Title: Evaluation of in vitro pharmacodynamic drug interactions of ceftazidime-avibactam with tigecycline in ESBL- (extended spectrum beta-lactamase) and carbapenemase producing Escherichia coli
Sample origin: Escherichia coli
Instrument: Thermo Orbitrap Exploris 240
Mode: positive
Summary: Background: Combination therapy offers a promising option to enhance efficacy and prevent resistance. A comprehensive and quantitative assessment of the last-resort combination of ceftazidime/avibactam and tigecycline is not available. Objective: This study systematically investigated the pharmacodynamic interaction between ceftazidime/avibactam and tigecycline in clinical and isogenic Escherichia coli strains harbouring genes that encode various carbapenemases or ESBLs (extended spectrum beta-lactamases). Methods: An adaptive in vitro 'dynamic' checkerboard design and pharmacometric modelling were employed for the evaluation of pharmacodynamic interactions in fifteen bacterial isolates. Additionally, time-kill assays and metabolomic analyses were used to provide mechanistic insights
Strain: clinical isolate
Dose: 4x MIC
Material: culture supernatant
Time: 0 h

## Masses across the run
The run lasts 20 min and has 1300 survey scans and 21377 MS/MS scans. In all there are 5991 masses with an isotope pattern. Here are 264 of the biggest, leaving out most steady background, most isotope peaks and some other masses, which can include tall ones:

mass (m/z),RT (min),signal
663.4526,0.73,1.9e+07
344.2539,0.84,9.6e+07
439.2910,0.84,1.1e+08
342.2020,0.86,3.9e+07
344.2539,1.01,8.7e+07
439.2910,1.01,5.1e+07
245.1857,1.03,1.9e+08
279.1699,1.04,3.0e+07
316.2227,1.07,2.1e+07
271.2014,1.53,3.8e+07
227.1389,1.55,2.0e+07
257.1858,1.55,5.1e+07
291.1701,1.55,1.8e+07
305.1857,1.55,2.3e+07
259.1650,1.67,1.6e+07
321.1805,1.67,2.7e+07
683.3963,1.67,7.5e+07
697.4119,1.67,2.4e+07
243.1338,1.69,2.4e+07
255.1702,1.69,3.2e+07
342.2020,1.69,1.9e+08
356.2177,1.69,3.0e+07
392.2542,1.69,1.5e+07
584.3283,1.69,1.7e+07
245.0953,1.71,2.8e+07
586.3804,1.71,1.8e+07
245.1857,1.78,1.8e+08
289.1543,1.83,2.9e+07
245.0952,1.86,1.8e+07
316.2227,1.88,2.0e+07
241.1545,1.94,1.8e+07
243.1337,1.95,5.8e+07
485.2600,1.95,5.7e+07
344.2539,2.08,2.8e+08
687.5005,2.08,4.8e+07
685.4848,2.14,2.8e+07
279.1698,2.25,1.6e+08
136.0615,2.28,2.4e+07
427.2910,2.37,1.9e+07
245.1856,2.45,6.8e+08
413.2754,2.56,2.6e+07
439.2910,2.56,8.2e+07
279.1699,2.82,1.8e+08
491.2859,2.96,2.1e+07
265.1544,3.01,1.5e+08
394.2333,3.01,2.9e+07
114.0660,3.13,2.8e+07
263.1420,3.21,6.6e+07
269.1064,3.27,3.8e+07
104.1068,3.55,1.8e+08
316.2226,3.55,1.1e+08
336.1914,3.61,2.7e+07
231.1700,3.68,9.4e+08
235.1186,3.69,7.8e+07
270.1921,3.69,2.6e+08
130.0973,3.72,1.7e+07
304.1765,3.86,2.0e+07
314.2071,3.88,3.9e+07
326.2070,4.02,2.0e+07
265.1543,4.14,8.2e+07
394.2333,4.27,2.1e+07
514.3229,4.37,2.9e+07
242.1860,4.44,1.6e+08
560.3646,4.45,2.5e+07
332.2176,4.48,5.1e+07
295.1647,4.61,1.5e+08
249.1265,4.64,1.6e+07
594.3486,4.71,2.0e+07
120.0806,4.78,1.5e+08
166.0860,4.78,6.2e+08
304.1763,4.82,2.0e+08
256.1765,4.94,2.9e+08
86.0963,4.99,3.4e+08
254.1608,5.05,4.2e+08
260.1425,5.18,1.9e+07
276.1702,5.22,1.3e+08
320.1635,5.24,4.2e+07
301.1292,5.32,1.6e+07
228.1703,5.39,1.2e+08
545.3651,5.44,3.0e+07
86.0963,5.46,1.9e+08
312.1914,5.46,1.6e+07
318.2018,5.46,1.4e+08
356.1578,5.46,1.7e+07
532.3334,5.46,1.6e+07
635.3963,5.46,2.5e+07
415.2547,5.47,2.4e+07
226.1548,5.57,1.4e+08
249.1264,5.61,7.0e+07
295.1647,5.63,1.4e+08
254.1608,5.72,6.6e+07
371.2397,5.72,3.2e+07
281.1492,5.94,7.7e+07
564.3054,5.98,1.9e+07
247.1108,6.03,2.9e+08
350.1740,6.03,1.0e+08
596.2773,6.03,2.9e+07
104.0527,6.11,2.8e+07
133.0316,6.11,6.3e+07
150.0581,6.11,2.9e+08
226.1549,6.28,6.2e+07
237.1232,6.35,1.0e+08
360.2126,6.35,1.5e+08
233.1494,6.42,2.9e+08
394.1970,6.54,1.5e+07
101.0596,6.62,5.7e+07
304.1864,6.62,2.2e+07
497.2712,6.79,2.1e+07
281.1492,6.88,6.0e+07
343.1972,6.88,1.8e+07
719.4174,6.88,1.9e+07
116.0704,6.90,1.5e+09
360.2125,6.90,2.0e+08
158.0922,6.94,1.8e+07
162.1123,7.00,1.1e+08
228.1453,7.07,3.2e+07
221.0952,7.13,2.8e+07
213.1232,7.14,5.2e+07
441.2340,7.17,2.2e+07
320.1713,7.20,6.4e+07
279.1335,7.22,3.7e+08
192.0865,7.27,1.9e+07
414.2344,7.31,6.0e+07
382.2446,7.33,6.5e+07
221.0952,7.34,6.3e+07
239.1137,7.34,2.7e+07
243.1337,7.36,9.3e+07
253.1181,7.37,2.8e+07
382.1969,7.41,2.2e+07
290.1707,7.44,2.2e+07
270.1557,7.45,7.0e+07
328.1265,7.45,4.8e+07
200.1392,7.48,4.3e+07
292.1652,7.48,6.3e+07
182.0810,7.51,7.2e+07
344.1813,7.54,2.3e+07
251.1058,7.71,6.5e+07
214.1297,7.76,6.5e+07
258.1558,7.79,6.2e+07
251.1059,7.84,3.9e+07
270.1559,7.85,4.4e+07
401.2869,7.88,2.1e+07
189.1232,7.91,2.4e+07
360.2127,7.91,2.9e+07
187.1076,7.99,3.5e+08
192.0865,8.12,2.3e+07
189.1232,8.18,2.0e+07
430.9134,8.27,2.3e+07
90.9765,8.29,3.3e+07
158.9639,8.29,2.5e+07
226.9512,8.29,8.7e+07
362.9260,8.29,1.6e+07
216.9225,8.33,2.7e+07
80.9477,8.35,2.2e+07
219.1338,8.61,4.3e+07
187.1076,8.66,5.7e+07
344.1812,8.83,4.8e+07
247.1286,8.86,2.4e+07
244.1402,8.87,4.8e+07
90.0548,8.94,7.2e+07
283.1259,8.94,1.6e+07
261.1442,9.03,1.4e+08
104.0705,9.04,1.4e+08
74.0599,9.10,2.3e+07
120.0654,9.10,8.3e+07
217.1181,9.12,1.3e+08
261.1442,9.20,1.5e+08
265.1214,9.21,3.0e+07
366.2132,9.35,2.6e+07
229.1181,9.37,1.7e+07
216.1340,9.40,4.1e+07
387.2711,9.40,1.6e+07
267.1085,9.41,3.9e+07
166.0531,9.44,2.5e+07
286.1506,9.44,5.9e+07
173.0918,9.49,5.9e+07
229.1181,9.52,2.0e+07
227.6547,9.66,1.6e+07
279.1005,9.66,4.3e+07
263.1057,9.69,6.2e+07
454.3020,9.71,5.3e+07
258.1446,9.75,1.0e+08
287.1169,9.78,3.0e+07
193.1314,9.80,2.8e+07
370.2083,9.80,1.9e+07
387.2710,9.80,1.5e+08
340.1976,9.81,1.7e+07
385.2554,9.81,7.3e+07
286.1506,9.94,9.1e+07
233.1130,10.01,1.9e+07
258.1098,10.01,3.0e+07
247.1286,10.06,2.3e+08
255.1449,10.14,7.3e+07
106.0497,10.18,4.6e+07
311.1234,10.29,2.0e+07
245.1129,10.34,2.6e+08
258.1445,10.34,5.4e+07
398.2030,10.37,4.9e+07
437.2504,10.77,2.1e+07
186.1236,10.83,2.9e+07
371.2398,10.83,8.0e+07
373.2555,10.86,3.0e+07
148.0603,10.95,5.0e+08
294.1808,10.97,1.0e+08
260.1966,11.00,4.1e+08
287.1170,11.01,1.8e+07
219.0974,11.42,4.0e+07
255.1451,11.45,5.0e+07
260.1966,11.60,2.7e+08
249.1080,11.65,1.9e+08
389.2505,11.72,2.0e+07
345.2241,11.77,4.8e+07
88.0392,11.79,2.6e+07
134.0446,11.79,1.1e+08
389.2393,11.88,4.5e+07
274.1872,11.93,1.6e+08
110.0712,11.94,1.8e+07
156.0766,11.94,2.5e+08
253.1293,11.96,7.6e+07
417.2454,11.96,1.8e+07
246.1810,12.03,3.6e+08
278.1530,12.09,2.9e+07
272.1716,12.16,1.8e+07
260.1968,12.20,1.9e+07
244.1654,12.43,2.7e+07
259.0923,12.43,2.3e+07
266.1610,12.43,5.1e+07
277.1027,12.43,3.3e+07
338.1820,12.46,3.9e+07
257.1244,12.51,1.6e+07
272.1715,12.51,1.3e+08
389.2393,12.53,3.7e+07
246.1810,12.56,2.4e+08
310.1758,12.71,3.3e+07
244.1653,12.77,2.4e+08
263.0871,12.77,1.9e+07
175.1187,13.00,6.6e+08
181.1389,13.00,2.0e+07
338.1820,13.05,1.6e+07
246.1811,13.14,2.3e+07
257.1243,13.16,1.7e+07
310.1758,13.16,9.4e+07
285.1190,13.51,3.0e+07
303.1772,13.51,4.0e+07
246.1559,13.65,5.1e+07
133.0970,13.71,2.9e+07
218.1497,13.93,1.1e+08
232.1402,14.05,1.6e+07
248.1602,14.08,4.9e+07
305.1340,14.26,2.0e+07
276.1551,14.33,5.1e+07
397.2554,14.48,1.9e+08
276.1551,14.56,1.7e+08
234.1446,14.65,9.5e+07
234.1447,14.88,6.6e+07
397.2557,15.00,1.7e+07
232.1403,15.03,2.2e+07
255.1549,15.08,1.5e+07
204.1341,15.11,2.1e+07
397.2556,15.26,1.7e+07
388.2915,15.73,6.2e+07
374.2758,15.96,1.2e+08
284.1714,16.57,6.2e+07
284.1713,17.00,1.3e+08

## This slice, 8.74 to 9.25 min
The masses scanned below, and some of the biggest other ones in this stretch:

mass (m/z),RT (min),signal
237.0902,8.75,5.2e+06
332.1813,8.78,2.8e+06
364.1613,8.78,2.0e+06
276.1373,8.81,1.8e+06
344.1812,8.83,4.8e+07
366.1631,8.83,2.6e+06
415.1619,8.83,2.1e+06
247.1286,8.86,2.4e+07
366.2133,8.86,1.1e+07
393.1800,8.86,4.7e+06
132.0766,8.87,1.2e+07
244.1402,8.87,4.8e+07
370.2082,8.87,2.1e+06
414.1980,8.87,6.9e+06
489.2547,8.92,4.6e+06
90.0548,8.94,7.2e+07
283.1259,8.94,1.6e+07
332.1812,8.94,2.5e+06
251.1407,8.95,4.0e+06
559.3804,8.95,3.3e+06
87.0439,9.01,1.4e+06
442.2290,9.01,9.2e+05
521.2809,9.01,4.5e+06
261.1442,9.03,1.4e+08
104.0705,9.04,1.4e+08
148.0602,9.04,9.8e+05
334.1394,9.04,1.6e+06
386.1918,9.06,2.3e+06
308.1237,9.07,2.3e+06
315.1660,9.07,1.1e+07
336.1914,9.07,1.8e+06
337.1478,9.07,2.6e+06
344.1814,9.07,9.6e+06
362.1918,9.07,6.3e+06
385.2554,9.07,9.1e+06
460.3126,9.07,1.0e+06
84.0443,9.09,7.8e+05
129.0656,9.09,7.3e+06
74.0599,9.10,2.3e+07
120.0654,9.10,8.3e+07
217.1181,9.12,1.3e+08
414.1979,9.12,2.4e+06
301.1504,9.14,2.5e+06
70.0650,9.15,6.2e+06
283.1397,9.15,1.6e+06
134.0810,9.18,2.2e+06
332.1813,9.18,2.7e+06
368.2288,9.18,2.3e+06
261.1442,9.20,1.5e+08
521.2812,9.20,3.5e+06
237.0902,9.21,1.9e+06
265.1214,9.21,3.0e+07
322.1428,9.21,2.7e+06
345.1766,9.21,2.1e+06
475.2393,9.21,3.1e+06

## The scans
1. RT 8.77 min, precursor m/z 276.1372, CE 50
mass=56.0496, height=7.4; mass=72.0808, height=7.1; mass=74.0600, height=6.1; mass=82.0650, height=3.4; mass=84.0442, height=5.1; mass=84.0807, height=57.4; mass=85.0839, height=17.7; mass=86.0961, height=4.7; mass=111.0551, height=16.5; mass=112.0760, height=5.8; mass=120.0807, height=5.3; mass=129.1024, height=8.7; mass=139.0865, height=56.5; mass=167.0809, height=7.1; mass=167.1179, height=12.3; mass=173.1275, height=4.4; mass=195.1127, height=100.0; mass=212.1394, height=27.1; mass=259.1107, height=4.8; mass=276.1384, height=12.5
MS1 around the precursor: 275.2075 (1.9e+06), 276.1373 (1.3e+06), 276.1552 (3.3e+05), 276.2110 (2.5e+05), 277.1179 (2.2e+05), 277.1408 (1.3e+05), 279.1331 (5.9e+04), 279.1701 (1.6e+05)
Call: Best formula C11H21N3O3S as [M+H]+; not identified further.
Peak assignments: 56.0496 = C3H6N+; 72.0808 = C4H10N+; 74.0600 = C3H8NO+; 84.0442 = C4H6NO+; 84.0807 = C5H10N+; 86.0961 = C5H12N+; 111.0551 = C5H7N2O+; 112.0760 = C6H10NO+; 120.0807 = C8H10N+; 129.1024 = C6H13N2O+; 139.0865 = C7H11N2O+; 167.0809 = C8H11N2O2+; 167.1179 = C9H15N2O+; 173.1275 = C8H17N2O2+; 195.1127 = C10H15N2O2+; 212.1394 = C10H18N3O2+ loss of CH4OS; 259.1107 = C11H19N2O3S+ loss of NH3; 276.1384 = C11H22N3O3S+ precursor

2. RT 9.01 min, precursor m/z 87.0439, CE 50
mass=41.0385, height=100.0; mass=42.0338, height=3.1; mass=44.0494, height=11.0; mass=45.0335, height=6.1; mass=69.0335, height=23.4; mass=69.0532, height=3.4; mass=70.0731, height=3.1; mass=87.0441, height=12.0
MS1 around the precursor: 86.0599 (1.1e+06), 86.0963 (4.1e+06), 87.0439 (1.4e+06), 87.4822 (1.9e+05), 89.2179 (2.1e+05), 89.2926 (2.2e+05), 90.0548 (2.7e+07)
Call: Likely formula C4H6O2 ([M+H]+, ion C4H7O2+). (p = 1.00).
Peak assignments: 41.0385 = C3H5+ loss of CH2O2; 45.0335 = C2H5O+ loss of C2H2O; 69.0335 = C4H5O+ loss of H2O; 87.0441 = C4H7O2+ precursor
Possible structures for C4H6O2 [M+H]+ (probability): Crotonic acid, CC=CC(=O)O (0.11); gamma-Butyrolactone, O=C1CCCO1 (0.08); Cyclopropane carboxylic acid, O=C(O)C1CC1 (0.08); Methacrylic acid, C=C(C)C(=O)O (0.04); beta-Butyrolactone, CC1CC(=O)O1 (0.04); none of these (0.65)

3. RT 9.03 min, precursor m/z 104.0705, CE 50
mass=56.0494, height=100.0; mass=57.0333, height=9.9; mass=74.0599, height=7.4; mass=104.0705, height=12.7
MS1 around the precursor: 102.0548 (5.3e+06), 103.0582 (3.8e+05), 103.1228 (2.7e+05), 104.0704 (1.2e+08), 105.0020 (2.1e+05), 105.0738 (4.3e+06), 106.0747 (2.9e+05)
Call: The ion is C4H10NO2+. (p = 1.00).
Peak assignments: 56.0494 = C3H6N+ loss of CH4O2; 57.0333 = C3H5O+ loss of CH5NO; 74.0599 = C3H8NO+ loss of CH2O; 104.0705 = C4H10NO2+ precursor

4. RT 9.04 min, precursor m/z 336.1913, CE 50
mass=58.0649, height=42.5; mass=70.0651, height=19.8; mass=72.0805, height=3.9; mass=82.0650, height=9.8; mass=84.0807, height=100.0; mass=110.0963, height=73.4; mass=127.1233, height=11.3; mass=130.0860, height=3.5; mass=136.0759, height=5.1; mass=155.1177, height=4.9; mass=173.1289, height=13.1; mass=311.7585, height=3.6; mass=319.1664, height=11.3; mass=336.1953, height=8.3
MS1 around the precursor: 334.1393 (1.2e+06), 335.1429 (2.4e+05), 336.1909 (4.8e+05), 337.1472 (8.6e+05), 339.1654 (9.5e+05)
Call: The ion is C17H26N3O4+. (p = 1.00). Likely class: Carboxylic acids and derivatives.
Peak assignments: 58.0649 = C3H8N+; 70.0651 = C4H8N+; 82.0650 = C5H8N+; 84.0807 = C5H10N+; 110.0963 = C7H12N+; 127.1233 = C7H15N2+; 136.0759 = C8H10NO+; 155.1177 = C8H15N2O+; 173.1289 = C8H17N2O2+; 336.1953 = C17H26N3O4+ precursor

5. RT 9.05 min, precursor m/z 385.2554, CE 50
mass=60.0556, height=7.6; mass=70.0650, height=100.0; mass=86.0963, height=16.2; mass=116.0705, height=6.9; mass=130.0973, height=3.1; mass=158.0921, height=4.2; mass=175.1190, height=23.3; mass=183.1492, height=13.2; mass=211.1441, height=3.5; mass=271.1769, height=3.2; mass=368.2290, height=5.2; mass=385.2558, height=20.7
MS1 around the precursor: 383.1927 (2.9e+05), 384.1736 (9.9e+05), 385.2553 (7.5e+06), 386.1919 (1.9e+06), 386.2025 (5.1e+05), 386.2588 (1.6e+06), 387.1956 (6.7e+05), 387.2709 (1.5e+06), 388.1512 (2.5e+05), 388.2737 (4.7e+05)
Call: Likely formula C17H32N6O4 ([M+H]+, ion C17H33N6O4+). (p = 1.00). Likely class: Polypeptides.
Peak assignments: 70.0650 = C4H8N+; 86.0963 = C5H12N+; 116.0705 = C5H10NO2+; 158.0921 = C6H12N3O2+; 175.1190 = C6H15N4O2+; 183.1492 = C10H19N2O+; 368.2290 = C17H30N5O4+ loss of NH3; 385.2558 = C17H33N6O4+ precursor
Possible structures for C17H32N6O4 [M+H]+ (probability): prolylisoleucylarginine, CCC(C)C(NC(=O)C1CCCN1)C(=O)NC(CCCN=C(N)N)C(=O)O (0.34); Pro-Leu-Arg, CC(C)CC(NC(=O)C1CCCN1)C(=O)NC(CCCN=C(N)N)C(=O)O (0.05); none of these (0.61)

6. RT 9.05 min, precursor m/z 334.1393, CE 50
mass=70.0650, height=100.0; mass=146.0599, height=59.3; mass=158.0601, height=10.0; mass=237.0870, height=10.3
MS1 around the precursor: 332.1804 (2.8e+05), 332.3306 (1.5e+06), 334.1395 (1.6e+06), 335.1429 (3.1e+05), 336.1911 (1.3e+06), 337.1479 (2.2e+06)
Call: Likely formula C16H19N3O5 ([M+H]+, ion C16H20N3O5+). (p = 0.87).
Peak assignments: 70.0650 = C4H8N+; 146.0599 = C9H8NO+; 158.0601 = C10H8NO+; 237.0870 = C11H13N2O4+ loss of C5H7NO
Possible structures for C16H19N3O5 [M+H]+ (probability): O=C(O)C(CC1(O)C(=O)Nc2ccccc21)NC(=O)C1CCCN1 (in silico) (0.16); none of these (0.84)

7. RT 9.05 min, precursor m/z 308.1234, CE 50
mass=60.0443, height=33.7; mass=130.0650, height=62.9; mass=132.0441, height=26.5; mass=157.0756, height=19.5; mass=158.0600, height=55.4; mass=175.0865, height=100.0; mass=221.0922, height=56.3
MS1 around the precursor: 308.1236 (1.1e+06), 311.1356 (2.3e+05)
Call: Likely formula C14H17N3O5 ([M+H]+, ion C14H18N3O5+). (p = 0.99). Likely class: Carboxylic acids and derivatives.
Peak assignments: 60.0443 = C2H6NO+; 130.0650 = C9H8N+; 132.0441 = C8H6NO+; 157.0756 = C10H9N2+; 158.0600 = C10H8NO+; 175.0865 = C10H11N2O+; 221.0922 = C11H13N2O3+ loss of C3H5NO2
Possible structures for C14H17N3O5 [M+H]+ (probability): NC(CO)C(=O)NC(CC1C(=O)Nc2ccccc21)C(=O)O (in silico) (0.12); NC(CC1C(=O)Nc2ccccc21)C(=O)NC(CO)C(=O)O (in silico) (0.05); none of these (0.83)

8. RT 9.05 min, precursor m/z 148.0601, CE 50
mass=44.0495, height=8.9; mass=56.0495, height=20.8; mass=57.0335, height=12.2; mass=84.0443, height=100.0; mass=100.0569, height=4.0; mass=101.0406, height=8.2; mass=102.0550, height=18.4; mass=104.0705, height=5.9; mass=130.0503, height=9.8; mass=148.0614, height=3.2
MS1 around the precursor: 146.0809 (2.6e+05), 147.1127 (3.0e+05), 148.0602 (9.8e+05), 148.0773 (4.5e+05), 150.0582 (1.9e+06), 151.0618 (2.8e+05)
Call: The ion is C5H10NO4+. (p = 1.00). Likely class: Carboxylic acids and derivatives.
Peak assignments: 44.0495 = C2H6N+; 56.0495 = C3H6N+ loss of C2H4O4; 57.0335 = C3H5O+ loss of C2H5NO3; 84.0443 = C4H6NO+ loss of CH2O2 + H2O; 102.0550 = C4H8NO2+ loss of CH2O2; 104.0705 = C4H10NO2+ loss of CO2; 130.0503 = C5H8NO3+ loss of H2O; 148.0614 = C5H10NO4+ precursor

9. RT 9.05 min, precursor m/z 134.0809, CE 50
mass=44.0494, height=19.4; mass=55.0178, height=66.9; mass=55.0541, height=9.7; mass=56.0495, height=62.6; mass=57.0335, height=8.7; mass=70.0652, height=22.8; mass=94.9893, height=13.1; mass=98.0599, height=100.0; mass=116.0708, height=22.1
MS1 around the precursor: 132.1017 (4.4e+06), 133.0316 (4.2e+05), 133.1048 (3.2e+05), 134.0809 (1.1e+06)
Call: Likely formula C5H11NO3 ([M+H]+, ion C5H12NO3+). (p = 0.99). Likely class: Carboxylic acids and derivatives.
Peak assignments: 44.0494 = C2H6N+ loss of C3H6O3; 55.0178 = C3H3O+; 55.0541 = C4H7+ loss of CH5NO3; 56.0495 = C3H6N+ loss of C2H6O3; 57.0335 = C3H5O+ loss of C2H7NO2; 70.0652 = C4H8N+ loss of CH2O2 + H2O; 98.0599 = C5H8NO+ loss of 2 H2O; 116.0708 = C5H10NO2+ loss of H2O
Possible structures for C5H11NO3 [M+H]+ (probability): 5-amino-4-hydroxypentanoic acid, NCC(O)CCC(=O)O (0.40); 5-amino-5-hydroxypentanoic acid, NC(O)CCCC(=O)O (0.12); 4-amino-5-hydroxypentanoic acid, NC(CO)CCC(=O)O (0.06); none of these (0.42)

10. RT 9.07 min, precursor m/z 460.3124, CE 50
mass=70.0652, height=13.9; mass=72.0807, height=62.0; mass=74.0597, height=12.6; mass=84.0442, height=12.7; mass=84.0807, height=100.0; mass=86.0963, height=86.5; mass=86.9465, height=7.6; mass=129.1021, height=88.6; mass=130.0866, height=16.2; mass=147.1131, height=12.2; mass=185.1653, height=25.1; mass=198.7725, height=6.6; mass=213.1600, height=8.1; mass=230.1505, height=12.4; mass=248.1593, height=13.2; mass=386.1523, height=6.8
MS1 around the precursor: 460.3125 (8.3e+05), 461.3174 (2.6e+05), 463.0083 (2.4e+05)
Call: Likely formula C21H41N5O6 ([M+H]+, ion C21H42N5O6+). (p = 0.99). Likely class: Polypeptides.
Peak assignments: 70.0652 = C4H8N+; 72.0807 = C4H10N+; 74.0597 = C3H8NO+; 84.0442 = C4H6NO+; 84.0807 = C5H10N+; 86.0963 = C5H12N+; 129.1021 = C6H13N2O+; 130.0866 = C6H12NO2+; 147.1131 = C6H15N2O2+; 185.1653 = C10H21N2O+; 213.1600 = C11H21N2O2+; 230.1505 = C10H20N3O3+; 248.1593 = C10H22N3O4+
Possible structures for C21H41N5O6 [M+H]+ (probability): CCC(C)C(NC(=O)C(N)C(C)C)C(=O)NC(C(=O)NC(CCCCN)C(=O)O)C(C)O (in silico) (0.14); none of these (0.86)

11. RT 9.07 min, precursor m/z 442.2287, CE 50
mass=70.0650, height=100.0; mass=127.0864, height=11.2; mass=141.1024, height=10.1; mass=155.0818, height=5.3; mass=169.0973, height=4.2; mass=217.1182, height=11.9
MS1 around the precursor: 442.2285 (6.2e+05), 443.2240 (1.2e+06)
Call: Likely formula C19H31N5O7 ([M+H]+, ion C19H32N5O7+). (p = 0.99). Likely class: Polypeptides.
Peak assignments: 70.0650 = C4H8N+; 127.0864 = C6H11N2O+; 141.1024 = C7H13N2O+; 155.0818 = C7H11N2O2+; 169.0973 = C8H13N2O2+; 217.1182 = C9H17N2O4+
Possible structures for C19H31N5O7 [M+H]+ (probability): CC(NC(=O)C1CCCN1C(=O)CN)C(=O)N1CCCC1C(=O)NC(C(=O)O)C(C)O (0.21); CC(N)C(=O)N1CCCC1C(=O)NCC(=O)N1CCCC1C(=O)NC(C(=O)O)C(C)O (in silico) (0.14); CC(NC(=O)C1CCCN1C(=O)C1CCCN1C(=O)CN)C(=O)NC(C(=O)O)C(C)O (0.04); none of these (0.61)

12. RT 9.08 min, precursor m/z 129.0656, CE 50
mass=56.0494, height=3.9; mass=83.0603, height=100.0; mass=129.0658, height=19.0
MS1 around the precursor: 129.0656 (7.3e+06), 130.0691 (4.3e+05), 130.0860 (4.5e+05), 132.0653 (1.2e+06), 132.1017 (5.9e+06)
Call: Likely formula C5H8N2O2 ([M+H]+, ion C5H9N2O2+). (p = 0.95). Likely class: Carboxylic acids and derivatives.
Peak assignments: 83.0603 = C4H7N2+ loss of CH2O2; 129.0658 = C5H9N2O2+ precursor
Possible structures for C5H8N2O2 [M+H]+ (probability): 1,4,5,6-tetrahydropyridazine-6-carboxylic acid, O=C(O)C1CCC=NN1 (0.15); 2-Amino-4-cyanobutanoic acid, N#CCCC(N)C(=O)O (0.06); 3-methyl-4,5-dihydro-1H-pyrazole-5-carboxylic acid, CC1=NNC(C(=O)O)C1 (0.04); 1,4,5,6-tetrahydropyrimidine-6-carboxylic acid, O=C(O)C1CCN=CN1 (0.04); none of these (0.71)

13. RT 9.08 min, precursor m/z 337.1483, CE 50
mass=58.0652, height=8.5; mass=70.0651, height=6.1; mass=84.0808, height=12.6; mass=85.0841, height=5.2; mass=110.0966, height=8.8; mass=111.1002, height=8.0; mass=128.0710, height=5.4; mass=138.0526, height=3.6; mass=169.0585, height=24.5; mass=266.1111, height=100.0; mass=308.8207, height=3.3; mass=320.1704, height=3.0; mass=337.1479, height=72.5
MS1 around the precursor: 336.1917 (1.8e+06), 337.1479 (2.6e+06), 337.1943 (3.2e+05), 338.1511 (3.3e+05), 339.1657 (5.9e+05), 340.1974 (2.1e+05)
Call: Likely formula C13H22N4O5 ([M+Na]+, ion C13H22N4NaO5+). (p = 0.99). Likely class: Polypeptides.
Peak assignments: 58.0652 = C3H8N+; 70.0651 = C4H8N+; 84.0808 = C5H10N+; 110.0966 = C7H12N+; 128.0710 = C6H10NO2+; 169.0585 = C5H10N2NaO3+; 266.1111 = C10H17N3NaO4+ loss of C3H5NO; 337.1479 = C13H22N4NaO5+ precursor
Possible structures for C13H22N4O5 [M+Na]+ (probability): CC(NC(=O)C1CCCN1C(=O)C(C)NC(=O)CN)C(=O)O (0.22); CC(N)C(=O)NCC(=O)N1CCCC1C(=O)NC(C)C(=O)O (in silico) (0.04); none of these (0.74)

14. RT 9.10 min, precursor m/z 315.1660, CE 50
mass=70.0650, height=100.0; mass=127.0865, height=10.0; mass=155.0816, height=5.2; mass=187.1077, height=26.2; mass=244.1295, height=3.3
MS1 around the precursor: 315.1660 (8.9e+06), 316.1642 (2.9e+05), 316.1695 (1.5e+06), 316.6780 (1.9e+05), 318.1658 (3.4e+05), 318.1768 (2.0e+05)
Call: Appears at about the same time as scan 13, and the two masses fit one molecule, C13H22N4O5, as [M+Na]+ there and [M+H]+ here. So this ion is probably C13H23N4O5+.
Peak assignments: 70.0650 = C4H8N+; 127.0865 = C6H11N2O+; 155.0816 = C7H11N2O2+; 187.1077 = C8H15N2O3+
Possible structures for C13H22N4O5 [M+H]+ (probability): CC(N)C(=O)NCC(=O)N1CCCC1C(=O)NC(C)C(=O)O (in silico) (0.21); none of these (0.79)

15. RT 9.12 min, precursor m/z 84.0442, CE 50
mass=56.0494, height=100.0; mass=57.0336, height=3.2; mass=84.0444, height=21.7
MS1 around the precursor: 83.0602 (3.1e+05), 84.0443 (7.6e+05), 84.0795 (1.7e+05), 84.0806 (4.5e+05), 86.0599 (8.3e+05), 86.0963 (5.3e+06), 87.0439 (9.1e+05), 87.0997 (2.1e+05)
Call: The ion is C4H6NO+. Possibly formed in the source. (p = 0.98).
Peak assignments: 56.0494 = C3H6N+ loss of CO; 84.0444 = C4H6NO+ precursor

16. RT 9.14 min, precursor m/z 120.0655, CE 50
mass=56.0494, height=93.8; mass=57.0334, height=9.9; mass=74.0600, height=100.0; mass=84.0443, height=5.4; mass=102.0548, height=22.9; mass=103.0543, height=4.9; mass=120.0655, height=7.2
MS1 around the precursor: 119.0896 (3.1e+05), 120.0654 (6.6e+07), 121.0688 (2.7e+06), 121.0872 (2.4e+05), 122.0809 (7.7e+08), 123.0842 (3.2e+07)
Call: Likely formula C4H9NO3 ([M+H]+, ion C4H10NO3+). (p = 1.00). Likely class: Carboxylic acids and derivatives.
Peak assignments: 56.0494 = C3H6N+ loss of CH2O2 + H2O; 57.0334 = C3H5O+ loss of CH5NO2; 74.0600 = C3H8NO+ loss of CH2O2; 84.0443 = C4H6NO+ loss of 2 H2O; 102.0548 = C4H8NO2+ loss of H2O; 120.0655 = C4H10NO3+ precursor
Possible structures for C4H9NO3 [M+H]+ (probability): threonine, CC(O)C(N)C(=O)O (0.16); none of these (0.84)

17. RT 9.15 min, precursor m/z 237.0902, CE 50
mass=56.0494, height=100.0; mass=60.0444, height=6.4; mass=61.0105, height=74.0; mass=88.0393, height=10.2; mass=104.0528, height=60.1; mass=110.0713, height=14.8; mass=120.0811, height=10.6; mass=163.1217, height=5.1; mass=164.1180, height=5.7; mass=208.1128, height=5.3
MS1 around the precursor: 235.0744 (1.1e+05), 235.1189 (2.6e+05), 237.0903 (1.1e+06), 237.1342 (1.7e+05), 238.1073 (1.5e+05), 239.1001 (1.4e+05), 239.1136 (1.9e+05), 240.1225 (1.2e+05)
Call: Likely formula C8H16N2O4S ([M+H]+, ion C8H17N2O4S+). (p = 1.00). Likely class: Carboxylic acids and derivatives.
Peak assignments: 56.0494 = C3H6N+; 60.0444 = C2H6NO+; 61.0105 = C2H5S+; 88.0393 = C3H6NO2+; 104.0528 = C4H10NS+; 120.0811 = C8H10N+
Possible structures for C8H16N2O4S [M+H]+ (probability): CSCCC(N)C(=O)NC(CO)C(=O)O (0.46); none of these (0.54)

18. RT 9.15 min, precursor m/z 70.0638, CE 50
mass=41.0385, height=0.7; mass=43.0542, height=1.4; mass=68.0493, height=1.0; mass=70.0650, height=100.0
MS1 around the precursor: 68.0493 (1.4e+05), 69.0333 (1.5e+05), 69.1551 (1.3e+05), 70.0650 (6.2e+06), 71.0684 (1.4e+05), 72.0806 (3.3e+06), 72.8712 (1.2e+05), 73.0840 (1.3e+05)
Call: Ion formula probably C4H8N+. (p = 0.88).
Peak assignments: 41.0385 = C3H5+ loss of CH3N; 43.0542 = C3H7+ loss of HCN; 70.0650 = C4H8N+ precursor

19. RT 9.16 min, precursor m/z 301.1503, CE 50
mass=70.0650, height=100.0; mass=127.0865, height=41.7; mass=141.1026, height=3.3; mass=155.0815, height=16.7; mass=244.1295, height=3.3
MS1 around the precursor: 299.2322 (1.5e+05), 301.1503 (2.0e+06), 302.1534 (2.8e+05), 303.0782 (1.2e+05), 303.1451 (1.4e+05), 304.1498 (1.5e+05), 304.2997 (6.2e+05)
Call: Likely formula C12H20N4O5 ([M+H]+, ion C12H21N4O5+). (p = 1.00). Likely class: Polypeptides.
Peak assignments: 70.0650 = C4H8N+; 127.0865 = C6H11N2O+; 155.0815 = C7H11N2O2+
Possible structures for C12H20N4O5 [M+H]+ (probability): CC(NC(=O)C1CCCN1C(=O)CN)C(=O)NCC(=O)O (in silico) (0.14); none of these (0.86)

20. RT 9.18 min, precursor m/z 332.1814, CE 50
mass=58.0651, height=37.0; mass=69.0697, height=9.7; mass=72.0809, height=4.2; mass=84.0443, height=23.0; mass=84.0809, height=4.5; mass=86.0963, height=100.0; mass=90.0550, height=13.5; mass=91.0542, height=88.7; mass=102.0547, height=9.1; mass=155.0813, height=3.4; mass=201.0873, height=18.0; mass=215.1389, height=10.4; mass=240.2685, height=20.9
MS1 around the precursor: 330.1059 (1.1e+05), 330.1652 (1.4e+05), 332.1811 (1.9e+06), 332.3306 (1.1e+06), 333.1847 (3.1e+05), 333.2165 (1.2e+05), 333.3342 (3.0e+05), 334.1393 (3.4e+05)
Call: Likely formula C14H25N3O6 ([M+H]+, ion C14H26N3O6+). (p = 0.97). Likely class: Polypeptides.
Peak assignments: 58.0651 = C3H8N+; 69.0697 = C5H9+; 72.0809 = C4H10N+; 84.0443 = C4H6NO+; 84.0809 = C5H10N+; 86.0963 = C5H12N+; 90.0550 = C3H8NO2+; 91.0542 = C7H7+; 102.0547 = C4H8NO2+; 201.0873 = C8H13N2O4+; 215.1389 = C10H19N2O3+
Possible structures for C14H25N3O6 [M+H]+ (probability): Ile-Ala-Glu, CCC(C)C(N)C(=O)NC(C)C(=O)NC(CCC(=O)O)C(=O)O (0.27); Ala-Ile-Glu, CCC(C)C(NC(=O)C(C)N)C(=O)NC(CCC(=O)O)C(=O)O (0.13); none of these (0.60)

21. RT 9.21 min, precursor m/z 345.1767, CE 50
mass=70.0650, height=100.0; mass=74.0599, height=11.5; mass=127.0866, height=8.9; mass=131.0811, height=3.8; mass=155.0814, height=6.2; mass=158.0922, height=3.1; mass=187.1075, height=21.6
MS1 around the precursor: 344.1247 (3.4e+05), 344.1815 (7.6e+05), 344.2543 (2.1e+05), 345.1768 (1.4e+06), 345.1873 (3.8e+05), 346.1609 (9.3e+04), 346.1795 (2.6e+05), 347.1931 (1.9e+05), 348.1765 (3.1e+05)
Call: Likely formula C14H24N4O6 ([M+H]+, ion C14H25N4O6+). (p = 1.00). Likely class: Polypeptides.
Peak assignments: 70.0650 = C4H8N+; 74.0599 = C3H8NO+; 127.0866 = C6H11N2O+; 155.0814 = C7H11N2O2+; 187.1075 = C8H15N2O3+
Possible structures for C14H24N4O6 [M+H]+ (probability): CC(NC(=O)C1CCCN1C(=O)CNC(=O)C(N)C(C)O)C(=O)O (in silico) (0.18); none of these (0.82)

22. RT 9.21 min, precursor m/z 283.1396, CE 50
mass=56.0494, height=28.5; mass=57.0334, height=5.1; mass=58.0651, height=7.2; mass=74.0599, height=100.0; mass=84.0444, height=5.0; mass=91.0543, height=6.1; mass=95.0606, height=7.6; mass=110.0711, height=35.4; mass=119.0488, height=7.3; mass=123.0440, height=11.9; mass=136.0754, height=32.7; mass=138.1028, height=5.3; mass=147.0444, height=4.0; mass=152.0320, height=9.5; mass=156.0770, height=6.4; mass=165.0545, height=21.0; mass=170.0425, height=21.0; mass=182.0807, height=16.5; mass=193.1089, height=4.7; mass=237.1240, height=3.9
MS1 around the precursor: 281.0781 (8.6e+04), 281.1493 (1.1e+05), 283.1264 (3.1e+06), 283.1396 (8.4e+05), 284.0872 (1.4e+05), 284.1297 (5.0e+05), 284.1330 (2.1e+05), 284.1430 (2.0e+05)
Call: The ion is C12H19N4O4+. This ion alone may not settle the call. (p = 0.97).
Peak assignments: 56.0494 = C3H6N+; 57.0334 = C3H5O+; 58.0651 = C3H8N+; 74.0599 = C3H8NO+; 84.0444 = C4H6NO+; 91.0543 = C7H7+; 95.0606 = C5H7N2+; 110.0711 = C5H8N3+; 119.0488 = C8H7O+; 123.0440 = C7H7O2+; 136.0754 = C8H10NO+; 138.1028 = C7H12N3+; 147.0444 = C9H7O2+; 156.0770 = C6H10N3O2+; 165.0545 = C9H9O3+; 170.0425 = C5H6N4O3+•; 182.0807 = C9H12NO3+; 193.1089 = C9H13N4O+ loss of C3H6O3

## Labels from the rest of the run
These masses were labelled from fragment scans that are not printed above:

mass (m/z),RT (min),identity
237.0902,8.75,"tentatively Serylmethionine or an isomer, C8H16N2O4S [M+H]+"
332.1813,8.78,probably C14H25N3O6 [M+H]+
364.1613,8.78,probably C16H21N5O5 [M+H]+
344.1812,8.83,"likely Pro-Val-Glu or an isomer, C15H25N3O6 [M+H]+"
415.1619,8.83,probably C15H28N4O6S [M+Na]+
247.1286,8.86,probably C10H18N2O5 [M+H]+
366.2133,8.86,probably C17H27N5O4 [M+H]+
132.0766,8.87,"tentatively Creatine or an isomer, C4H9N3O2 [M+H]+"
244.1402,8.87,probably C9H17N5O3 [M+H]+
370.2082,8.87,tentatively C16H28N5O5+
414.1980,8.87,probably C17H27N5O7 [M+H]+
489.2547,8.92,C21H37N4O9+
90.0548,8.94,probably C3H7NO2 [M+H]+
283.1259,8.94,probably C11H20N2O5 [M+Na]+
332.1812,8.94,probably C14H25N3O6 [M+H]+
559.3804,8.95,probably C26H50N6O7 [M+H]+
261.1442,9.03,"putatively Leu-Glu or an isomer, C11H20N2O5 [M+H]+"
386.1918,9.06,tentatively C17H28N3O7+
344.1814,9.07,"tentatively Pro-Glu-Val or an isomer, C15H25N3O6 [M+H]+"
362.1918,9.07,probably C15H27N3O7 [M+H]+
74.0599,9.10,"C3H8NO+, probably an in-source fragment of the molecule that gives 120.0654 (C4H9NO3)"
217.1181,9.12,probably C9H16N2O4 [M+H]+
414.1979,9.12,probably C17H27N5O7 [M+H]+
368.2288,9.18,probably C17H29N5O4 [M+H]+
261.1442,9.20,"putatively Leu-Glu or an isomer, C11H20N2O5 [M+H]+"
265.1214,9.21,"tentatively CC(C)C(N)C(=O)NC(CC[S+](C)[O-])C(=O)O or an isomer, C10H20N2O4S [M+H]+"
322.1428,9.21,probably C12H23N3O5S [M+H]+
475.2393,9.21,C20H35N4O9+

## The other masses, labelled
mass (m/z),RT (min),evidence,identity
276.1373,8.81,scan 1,probably C11H21N3O3S [M+H]+
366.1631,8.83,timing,probably [M+Na]+ of the molecule that gives 344.1812 (likely Pro-Val-Glu or an isomer)
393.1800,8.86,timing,probably [M+H]+ of the molecule that gives 415.1619 (C15H28N4O6S)
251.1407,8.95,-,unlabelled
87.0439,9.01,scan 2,probably C4H6O2 [M+H]+
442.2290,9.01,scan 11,probably C19H31N5O7 [M+H]+
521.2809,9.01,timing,probably [2M+H]+ of the molecule that gives 261.1442 (putatively Leu-Glu or an isomer)
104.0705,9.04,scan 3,C4H10NO2+
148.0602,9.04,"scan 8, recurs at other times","C5H10NO4+ (perhaps background, or a peak's tail)"
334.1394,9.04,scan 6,probably C16H19N3O5 [M+H]+
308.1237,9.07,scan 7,probably C14H17N3O5 [M+H]+
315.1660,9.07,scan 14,probably C13H22N4O5 [M+H]+
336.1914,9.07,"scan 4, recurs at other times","C17H26N3O4+ (perhaps background, or a peak's tail)"
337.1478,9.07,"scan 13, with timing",probably [M+Na]+ of the molecule that gives 315.1660 (C13H22N4O5)
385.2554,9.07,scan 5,probably C17H32N6O4 [M+H]+
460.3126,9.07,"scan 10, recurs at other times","probably C21H41N5O6 [M+H]+ (perhaps background, or a peak's tail)"
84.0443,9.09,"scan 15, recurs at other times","C4H6NO+ (perhaps background, or a peak's tail)"
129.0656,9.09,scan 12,probably C5H8N2O2 [M+H]+
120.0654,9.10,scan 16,probably C4H9NO3 [M+H]+
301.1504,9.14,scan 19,probably C12H20N4O5 [M+H]+
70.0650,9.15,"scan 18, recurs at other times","tentatively C4H8N+ (perhaps background, or a peak's tail)"
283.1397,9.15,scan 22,probably C12H19N4O4+
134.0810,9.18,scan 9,probably C5H11NO3 [M+H]+
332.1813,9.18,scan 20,probably C14H25N3O6 [M+H]+
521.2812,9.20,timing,probably [2M+H]+ of the molecule that gives 261.1442 (putatively Leu-Glu or an isomer)
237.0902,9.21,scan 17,probably C8H16N2O4S [M+H]+
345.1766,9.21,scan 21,probably C14H24N4O6 [M+H]+

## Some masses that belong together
- At 8.83 min, 2 masses probably come from one molecule, likely Pro-Val-Glu or an isomer (C15H25N3O6): 344.1812 [M+H]+ and 366.1631 [M+Na]+.
- At 8.83 min, 2 masses probably come from one molecule, C15H28N4O6S: 415.1619 [M+Na]+ and 393.1800 [M+H]+.
- At 9.03 min, 2 masses probably come from one molecule, putatively Leu-Glu or an isomer (C11H20N2O5): 261.1442 [M+H]+ and 521.2809 [2M+H]+.
- At 9.07 min, 2 masses probably come from one molecule, C13H22N4O5: 315.1660 [M+H]+ and 337.1478 [M+Na]+.
- At 9.10 min, 2 masses probably come from one molecule, C4H9NO3: 120.0654 [M+H]+ and 74.0599 fragment.
- At 9.20 min, 2 masses probably come from one molecule, putatively Leu-Glu or an isomer (C11H20N2O5): 261.1442 [M+H]+ and 521.2812 [2M+H]+.